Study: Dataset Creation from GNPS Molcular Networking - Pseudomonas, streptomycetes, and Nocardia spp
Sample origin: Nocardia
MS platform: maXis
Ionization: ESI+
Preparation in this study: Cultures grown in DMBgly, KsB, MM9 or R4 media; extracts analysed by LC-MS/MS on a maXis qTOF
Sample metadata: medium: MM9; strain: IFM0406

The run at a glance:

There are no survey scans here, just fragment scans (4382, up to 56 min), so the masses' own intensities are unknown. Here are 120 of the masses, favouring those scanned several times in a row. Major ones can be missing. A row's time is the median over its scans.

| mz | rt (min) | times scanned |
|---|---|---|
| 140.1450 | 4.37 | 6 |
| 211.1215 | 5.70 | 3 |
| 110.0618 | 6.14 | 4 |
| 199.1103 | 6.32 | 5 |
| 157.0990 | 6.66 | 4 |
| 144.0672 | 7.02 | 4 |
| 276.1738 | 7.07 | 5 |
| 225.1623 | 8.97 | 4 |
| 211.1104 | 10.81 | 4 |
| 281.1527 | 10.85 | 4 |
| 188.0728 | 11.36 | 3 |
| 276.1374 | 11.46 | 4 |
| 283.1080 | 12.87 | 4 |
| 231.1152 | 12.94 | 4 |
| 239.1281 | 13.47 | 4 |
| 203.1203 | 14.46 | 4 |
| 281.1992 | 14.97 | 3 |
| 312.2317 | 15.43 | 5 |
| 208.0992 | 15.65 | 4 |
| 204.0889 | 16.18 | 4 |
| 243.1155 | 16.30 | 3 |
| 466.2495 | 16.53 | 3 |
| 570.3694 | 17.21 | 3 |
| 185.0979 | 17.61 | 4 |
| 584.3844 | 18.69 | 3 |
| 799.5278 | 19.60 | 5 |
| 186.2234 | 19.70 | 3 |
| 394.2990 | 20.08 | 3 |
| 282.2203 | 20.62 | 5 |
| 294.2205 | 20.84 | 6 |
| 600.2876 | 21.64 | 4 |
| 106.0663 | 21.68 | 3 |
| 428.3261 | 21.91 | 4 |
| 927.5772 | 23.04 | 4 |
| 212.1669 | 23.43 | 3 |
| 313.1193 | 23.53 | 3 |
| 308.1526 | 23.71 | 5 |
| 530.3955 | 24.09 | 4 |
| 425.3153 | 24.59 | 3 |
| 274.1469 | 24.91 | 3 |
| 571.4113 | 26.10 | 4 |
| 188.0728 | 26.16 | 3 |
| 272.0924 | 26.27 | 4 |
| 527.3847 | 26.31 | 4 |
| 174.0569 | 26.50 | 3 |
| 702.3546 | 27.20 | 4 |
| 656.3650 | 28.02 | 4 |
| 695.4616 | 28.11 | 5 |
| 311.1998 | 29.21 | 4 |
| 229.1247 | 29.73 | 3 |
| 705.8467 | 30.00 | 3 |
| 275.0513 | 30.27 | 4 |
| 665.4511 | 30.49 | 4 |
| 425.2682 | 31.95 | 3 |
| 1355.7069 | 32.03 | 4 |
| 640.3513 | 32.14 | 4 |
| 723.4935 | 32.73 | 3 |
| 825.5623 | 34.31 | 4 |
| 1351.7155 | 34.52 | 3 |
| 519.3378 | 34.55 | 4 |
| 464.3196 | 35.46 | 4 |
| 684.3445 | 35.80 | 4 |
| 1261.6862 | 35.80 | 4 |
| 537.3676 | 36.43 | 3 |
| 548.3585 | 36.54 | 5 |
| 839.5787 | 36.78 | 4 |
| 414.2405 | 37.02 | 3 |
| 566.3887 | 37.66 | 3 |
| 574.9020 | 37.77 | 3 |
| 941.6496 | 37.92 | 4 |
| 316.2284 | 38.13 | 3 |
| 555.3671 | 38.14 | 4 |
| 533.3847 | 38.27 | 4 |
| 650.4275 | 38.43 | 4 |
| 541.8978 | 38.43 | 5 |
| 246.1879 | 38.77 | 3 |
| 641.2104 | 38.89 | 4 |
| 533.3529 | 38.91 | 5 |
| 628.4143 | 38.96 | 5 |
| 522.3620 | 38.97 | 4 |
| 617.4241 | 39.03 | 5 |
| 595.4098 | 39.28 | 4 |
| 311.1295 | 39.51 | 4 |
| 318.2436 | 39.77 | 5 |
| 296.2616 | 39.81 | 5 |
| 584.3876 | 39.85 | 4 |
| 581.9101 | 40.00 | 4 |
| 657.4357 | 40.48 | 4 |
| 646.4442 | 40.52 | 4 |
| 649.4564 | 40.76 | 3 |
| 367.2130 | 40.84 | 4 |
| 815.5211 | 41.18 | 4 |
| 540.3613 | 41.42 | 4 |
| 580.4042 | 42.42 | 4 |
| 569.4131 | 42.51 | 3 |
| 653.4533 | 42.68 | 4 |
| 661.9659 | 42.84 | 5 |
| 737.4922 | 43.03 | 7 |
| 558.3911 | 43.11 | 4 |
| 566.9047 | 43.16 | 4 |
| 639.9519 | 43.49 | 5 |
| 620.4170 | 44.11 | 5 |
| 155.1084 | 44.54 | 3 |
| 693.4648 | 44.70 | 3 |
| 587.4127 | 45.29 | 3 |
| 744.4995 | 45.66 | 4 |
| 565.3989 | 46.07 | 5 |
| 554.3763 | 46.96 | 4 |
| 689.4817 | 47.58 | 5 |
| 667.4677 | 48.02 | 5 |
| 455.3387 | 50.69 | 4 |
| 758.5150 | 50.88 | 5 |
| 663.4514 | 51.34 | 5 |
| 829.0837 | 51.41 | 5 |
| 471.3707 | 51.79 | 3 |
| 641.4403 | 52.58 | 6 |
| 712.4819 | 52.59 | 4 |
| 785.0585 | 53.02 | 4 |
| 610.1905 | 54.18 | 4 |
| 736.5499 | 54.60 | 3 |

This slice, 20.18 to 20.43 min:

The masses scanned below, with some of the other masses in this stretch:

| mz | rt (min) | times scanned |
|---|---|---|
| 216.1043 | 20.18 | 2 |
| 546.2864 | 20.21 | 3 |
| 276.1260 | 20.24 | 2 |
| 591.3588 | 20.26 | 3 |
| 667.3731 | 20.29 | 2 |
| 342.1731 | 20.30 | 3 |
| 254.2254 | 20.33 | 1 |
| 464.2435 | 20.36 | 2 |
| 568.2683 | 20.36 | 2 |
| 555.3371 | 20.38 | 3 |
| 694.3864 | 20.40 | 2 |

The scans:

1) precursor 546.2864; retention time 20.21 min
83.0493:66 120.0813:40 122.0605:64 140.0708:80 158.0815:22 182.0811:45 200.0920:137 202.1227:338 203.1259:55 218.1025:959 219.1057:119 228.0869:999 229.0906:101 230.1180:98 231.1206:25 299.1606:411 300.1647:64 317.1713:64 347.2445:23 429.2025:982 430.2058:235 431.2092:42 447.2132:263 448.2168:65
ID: Candidate ion formulas, none certain: C26H45NO9P+, score 0.40.

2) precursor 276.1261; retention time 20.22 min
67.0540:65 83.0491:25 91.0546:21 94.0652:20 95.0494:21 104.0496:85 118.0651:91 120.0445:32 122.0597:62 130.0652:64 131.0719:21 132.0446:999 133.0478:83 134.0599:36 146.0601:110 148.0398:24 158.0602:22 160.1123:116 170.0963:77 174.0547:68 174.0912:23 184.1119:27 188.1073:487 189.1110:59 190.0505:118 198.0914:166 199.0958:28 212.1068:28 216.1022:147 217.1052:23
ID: Tentatively Obscurolide A2, CC(O)C=CC1OC(=O)CC1Nc1ccc(C=O)cc1 (C15H17NO4, [M+H]+). (p = 0.53). Class: Benzene and substituted derivatives.
Structure candidates for C15H17NO4 [M+H]+, most likely first: Obscurolide A2, CC(O)C=CC1OC(=O)CC1Nc1ccc(C=O)cc1: 53% | Obscurolide-B2, CC=CC(O)C1OC(=O)CC1Nc1ccc(C=O)cc1: 8% | other: 39%
Assigned peaks: m/z 216.1022 C13H14NO2+ loss of C2H4O2 | m/z 198.0914 C13H12NO+ loss of C2H6O3 | m/z 190.0505 C10H8NO3+ loss of C5H10O | m/z 188.1073 C12H14NO+ loss of C3H4O3 | m/z 174.0547 C10H8NO2+ loss of C5H10O2 | m/z 170.0963 C12H12N+ loss of C3H6O4 | m/z 160.1123 C11H14N+ loss of C4H4O4 | m/z 146.0601 C9H8NO+ loss of C6H10O3 | m/z 132.0446 C8H6NO+ loss of C7H12O3 | m/z 130.0652 C9H8N+ loss of C6H10O4 | m/z 122.0597 C7H8NO+ loss of C8H10O3 | m/z 118.0651 C8H8N+ loss of C7H10O4 | m/z 104.0496 C7H6N+ loss of C8H12O4 | m/z 67.0540 C5H7+

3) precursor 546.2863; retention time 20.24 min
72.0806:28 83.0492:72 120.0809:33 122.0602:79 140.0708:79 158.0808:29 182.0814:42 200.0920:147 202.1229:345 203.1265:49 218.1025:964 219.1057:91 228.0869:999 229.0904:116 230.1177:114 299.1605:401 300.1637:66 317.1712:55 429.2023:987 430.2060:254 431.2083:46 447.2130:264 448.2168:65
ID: Candidate ion formulas, none certain: C26H45NO9P+, score 0.24.

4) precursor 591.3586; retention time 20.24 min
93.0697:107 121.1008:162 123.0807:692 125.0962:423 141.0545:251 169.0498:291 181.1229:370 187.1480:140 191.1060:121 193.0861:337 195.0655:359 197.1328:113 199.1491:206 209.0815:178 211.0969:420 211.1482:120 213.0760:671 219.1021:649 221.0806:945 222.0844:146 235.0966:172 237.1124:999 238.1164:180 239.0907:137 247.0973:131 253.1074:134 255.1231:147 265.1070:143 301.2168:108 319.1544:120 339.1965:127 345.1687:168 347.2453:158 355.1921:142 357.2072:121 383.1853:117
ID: Candidate ion formulas, none certain: C33H51O9+, score 0.28. Fragments with one fitting formula: 121.1008 C9H13+, 93.0697 C7H9+.

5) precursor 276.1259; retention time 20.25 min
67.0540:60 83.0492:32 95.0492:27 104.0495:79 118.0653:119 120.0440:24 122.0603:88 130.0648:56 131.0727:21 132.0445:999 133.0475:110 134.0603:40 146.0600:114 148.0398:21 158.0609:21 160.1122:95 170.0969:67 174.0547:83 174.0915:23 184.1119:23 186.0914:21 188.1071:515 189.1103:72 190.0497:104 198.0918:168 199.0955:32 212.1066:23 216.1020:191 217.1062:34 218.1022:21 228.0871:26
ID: Tentatively Obscurolide A2, CC(O)C=CC1OC(=O)CC1Nc1ccc(C=O)cc1 (C15H17NO4, [M+H]+). (p = 0.53). Class: Benzene and substituted derivatives.
Structure candidates for C15H17NO4 [M+H]+, most likely first: Obscurolide A2, CC(O)C=CC1OC(=O)CC1Nc1ccc(C=O)cc1: 53% | Obscurolide-B2, CC=CC(O)C1OC(=O)CC1Nc1ccc(C=O)cc1: 8% | other: 39%
Assigned peaks: m/z 216.1020 C13H14NO2+ loss of C2H4O2 | m/z 198.0918 C13H12NO+ loss of C2H6O3 | m/z 190.0497 C10H8NO3+ loss of C5H10O | m/z 188.1071 C12H14NO+ loss of C3H4O3 | m/z 174.0547 C10H8NO2+ loss of C5H10O2 | m/z 170.0969 C12H12N+ loss of C3H6O4 | m/z 160.1122 C11H14N+ loss of C4H4O4 | m/z 146.0600 C9H8NO+ loss of C6H10O3 | m/z 134.0603 C8H8NO+ loss of C7H10O3 | m/z 132.0445 C8H6NO+ loss of C7H12O3 | m/z 130.0648 C9H8N+ loss of C6H10O4 | m/z 122.0603 C7H8NO+ loss of C8H10O3 | m/z 118.0653 C8H8N+ loss of C7H10O4 | m/z 104.0495 C7H6N+ loss of C8H12O4 | m/z 67.0540 C5H7+

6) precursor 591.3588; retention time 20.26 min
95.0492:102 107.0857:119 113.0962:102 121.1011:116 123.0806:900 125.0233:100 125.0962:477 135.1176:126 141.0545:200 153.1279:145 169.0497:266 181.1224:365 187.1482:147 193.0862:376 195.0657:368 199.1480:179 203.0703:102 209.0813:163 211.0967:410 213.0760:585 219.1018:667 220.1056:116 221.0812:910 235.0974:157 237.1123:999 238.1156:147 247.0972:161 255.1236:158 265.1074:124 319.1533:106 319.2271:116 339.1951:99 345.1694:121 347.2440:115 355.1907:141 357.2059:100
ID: Candidate ion formulas, none certain: C33H51O9+, score 0.28. Fragments with one fitting formula: 135.1176 C10H15+, 121.1011 C9H13+, 107.0857 C8H11+.

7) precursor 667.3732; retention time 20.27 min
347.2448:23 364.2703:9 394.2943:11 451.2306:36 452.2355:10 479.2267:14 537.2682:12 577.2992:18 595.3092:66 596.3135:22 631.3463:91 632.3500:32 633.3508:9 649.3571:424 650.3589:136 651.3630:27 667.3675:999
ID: Ion formula probably C33H56NaO12+. (p = 0.51).
Assigned peaks: m/z 667.3675 C33H56NaO12+ precursor | m/z 649.3571 C33H54NaO11+ loss of H2O | m/z 347.2448 C18H35O6+

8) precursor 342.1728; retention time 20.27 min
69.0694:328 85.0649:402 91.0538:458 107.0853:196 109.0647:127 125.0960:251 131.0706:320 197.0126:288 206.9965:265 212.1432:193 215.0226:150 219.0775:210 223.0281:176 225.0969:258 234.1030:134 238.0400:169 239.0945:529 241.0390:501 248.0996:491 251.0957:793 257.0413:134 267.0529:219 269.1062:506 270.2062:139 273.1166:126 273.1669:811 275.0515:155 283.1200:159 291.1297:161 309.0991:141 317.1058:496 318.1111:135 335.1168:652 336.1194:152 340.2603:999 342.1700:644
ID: Ion formula probably C20H24NO4+.

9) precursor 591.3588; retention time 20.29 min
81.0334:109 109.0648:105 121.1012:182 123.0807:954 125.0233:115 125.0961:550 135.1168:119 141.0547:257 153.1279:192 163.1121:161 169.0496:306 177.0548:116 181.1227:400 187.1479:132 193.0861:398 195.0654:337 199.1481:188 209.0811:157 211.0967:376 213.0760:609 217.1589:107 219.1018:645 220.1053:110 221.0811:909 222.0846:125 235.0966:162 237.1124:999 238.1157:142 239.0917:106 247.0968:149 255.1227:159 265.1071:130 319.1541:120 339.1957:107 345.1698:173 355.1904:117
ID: Candidate ion formulas, none certain: C33H51O9+, score 0.25. Fragments with one fitting formula: 135.1168 C10H15+, 121.1012 C9H13+.

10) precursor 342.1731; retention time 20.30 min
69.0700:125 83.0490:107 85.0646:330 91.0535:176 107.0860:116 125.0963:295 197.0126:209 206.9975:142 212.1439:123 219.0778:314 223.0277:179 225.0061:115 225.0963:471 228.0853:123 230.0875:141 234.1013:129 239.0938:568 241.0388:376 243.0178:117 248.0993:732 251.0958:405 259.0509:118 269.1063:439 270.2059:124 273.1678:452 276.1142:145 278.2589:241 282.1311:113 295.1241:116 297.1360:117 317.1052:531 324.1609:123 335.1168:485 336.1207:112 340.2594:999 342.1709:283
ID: Ion formula probably C20H24NO4+. Some main peaks are unassigned, so the spectrum may be mixed.

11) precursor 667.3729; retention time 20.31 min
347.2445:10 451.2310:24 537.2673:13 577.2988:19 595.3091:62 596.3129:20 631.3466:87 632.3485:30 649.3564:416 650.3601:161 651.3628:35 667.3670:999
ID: Ion formula probably C33H56NaO12+. (p = 0.51).
Assigned peaks: m/z 667.3670 C33H56NaO12+ precursor | m/z 649.3564 C33H54NaO11+ loss of H2O

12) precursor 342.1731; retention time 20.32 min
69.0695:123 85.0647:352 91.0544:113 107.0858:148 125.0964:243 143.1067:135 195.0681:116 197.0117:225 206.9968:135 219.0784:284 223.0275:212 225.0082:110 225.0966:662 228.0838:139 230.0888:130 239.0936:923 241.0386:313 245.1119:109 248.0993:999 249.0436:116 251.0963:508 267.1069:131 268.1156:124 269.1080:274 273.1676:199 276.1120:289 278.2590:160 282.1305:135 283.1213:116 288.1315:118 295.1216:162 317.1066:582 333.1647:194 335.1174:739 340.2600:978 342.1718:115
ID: Ion formula probably C20H24NO4+. Some main peaks are unassigned, so the spectrum may be mixed.

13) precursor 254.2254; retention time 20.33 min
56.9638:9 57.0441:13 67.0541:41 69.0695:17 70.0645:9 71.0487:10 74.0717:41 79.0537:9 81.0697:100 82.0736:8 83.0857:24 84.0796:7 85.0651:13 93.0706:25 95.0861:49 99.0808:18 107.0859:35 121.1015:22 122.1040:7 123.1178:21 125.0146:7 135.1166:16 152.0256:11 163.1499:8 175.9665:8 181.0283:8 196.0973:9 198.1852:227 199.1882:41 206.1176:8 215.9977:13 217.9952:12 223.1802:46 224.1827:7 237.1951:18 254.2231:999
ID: Level 4: C14H27N3O | [M+H]+.
Assigned peaks: m/z 254.2231 C14H28N3O+ precursor | m/z 237.1951 C14H25N2O+ loss of NH3 | m/z 223.1802 C13H23N2O+ loss of CH5N | m/z 198.1852 C12H24NO+ loss of C2H4N2 | m/z 135.1166 C10H15+ loss of C4H13N3O | m/z 123.1178 C9H15+ loss of C5H13N3O | m/z 121.1015 C9H13+ loss of C5H15N3O | m/z 107.0859 C8H11+ loss of C6H17N3O | m/z 99.0808 C6H11O+ loss of C8H17N3 | m/z 95.0861 C7H11+ loss of C7H17N3O | m/z 93.0706 C7H9+ loss of C7H19N3O | m/z 85.0651 C5H9O+ loss of C9H19N3 | m/z 83.0857 C6H11+ loss of C8H17N3O | m/z 81.0697 C6H9+ loss of C8H19N3O | m/z 79.0537 C6H7+ loss of C8H21N3O | m/z 71.0487 C4H7O+ loss of C10H21N3 | m/z 69.0695 C5H9+ loss of C9H19N3O | m/z 67.0541 C5H7+ loss of C9H21N3O | m/z 57.0441 C2H5N2+ loss of C12H23NO

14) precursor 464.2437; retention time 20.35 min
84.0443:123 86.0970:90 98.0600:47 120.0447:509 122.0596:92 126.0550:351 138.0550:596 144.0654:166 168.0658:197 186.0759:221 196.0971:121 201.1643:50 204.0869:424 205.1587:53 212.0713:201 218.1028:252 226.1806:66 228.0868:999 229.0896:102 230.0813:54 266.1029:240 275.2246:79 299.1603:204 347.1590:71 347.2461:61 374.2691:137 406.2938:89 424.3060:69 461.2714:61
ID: Candidate ion formulas, none certain: C21H39NO8P+, score 0.27; C23H34N3O7+, score 0.10. Fragments with one fitting formula: 144.0654 C6H10NO3+, 86.0970 C5H12N+, 84.0443 C4H6NO+.

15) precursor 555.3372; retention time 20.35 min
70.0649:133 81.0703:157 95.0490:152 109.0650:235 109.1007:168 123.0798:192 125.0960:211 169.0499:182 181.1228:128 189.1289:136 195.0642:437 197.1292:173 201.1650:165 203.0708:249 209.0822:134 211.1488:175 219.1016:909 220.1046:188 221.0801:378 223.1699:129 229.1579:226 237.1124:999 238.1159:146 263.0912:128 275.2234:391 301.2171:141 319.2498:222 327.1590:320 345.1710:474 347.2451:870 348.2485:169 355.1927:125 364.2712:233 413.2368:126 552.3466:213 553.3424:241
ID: Fragments with one fitting formula: 109.1007 C8H13+, 81.0703 C6H9+, 70.0649 C4H8N+.

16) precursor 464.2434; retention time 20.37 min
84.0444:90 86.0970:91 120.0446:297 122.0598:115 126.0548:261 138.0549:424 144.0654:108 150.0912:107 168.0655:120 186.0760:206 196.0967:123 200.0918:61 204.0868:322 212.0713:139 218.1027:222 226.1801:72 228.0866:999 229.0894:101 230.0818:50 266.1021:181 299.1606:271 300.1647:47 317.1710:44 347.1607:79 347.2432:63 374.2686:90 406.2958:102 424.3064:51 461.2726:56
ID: Candidate ion formulas, none certain: C23H34N3O7+, score 0.14; C21H39NO8P+, score 0.12. Fragments with one fitting formula: 144.0654 C6H10NO3+, 86.0970 C5H12N+, 84.0444 C4H6NO+.

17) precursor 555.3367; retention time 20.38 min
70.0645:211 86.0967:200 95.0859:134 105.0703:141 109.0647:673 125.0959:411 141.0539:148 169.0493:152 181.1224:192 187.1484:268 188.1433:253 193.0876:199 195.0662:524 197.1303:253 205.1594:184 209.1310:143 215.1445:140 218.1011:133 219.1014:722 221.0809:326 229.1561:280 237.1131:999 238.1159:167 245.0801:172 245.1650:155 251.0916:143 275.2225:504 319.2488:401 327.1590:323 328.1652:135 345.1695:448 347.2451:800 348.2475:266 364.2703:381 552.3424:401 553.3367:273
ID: Fragments with one fitting formula: 105.0703 C8H9+, 95.0859 C7H11+, 86.0967 C5H12N+, 70.0645 C4H8N+.

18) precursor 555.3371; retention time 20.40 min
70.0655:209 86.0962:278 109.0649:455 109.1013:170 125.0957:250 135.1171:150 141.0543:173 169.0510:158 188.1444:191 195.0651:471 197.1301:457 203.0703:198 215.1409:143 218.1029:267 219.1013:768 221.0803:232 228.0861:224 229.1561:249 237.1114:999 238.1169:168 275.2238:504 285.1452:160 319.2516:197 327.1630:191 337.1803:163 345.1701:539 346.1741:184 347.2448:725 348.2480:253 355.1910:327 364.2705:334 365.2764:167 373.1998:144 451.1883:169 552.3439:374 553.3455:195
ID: Fragments with one fitting formula: 135.1171 C10H15+, 109.1013 C8H13+, 86.0962 C5H12N+, 70.0655 C4H8N+.

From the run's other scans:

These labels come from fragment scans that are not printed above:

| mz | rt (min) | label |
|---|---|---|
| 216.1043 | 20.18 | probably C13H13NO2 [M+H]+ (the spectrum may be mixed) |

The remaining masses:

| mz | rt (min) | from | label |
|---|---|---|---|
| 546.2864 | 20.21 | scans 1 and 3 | unknown |
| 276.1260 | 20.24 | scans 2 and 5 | tentatively Obscurolide A2, C15H17NO4 [M+H]+ |
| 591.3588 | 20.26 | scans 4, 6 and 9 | unknown |
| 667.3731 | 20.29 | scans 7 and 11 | tentatively C33H56NaO12+ |
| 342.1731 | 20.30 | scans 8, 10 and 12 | tentatively C20H24NO4+ |
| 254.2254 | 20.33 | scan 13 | probably C14H27N3O [M+H]+ |
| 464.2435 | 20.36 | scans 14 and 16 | unknown |
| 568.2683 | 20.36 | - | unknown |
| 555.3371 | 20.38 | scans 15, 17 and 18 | unknown |
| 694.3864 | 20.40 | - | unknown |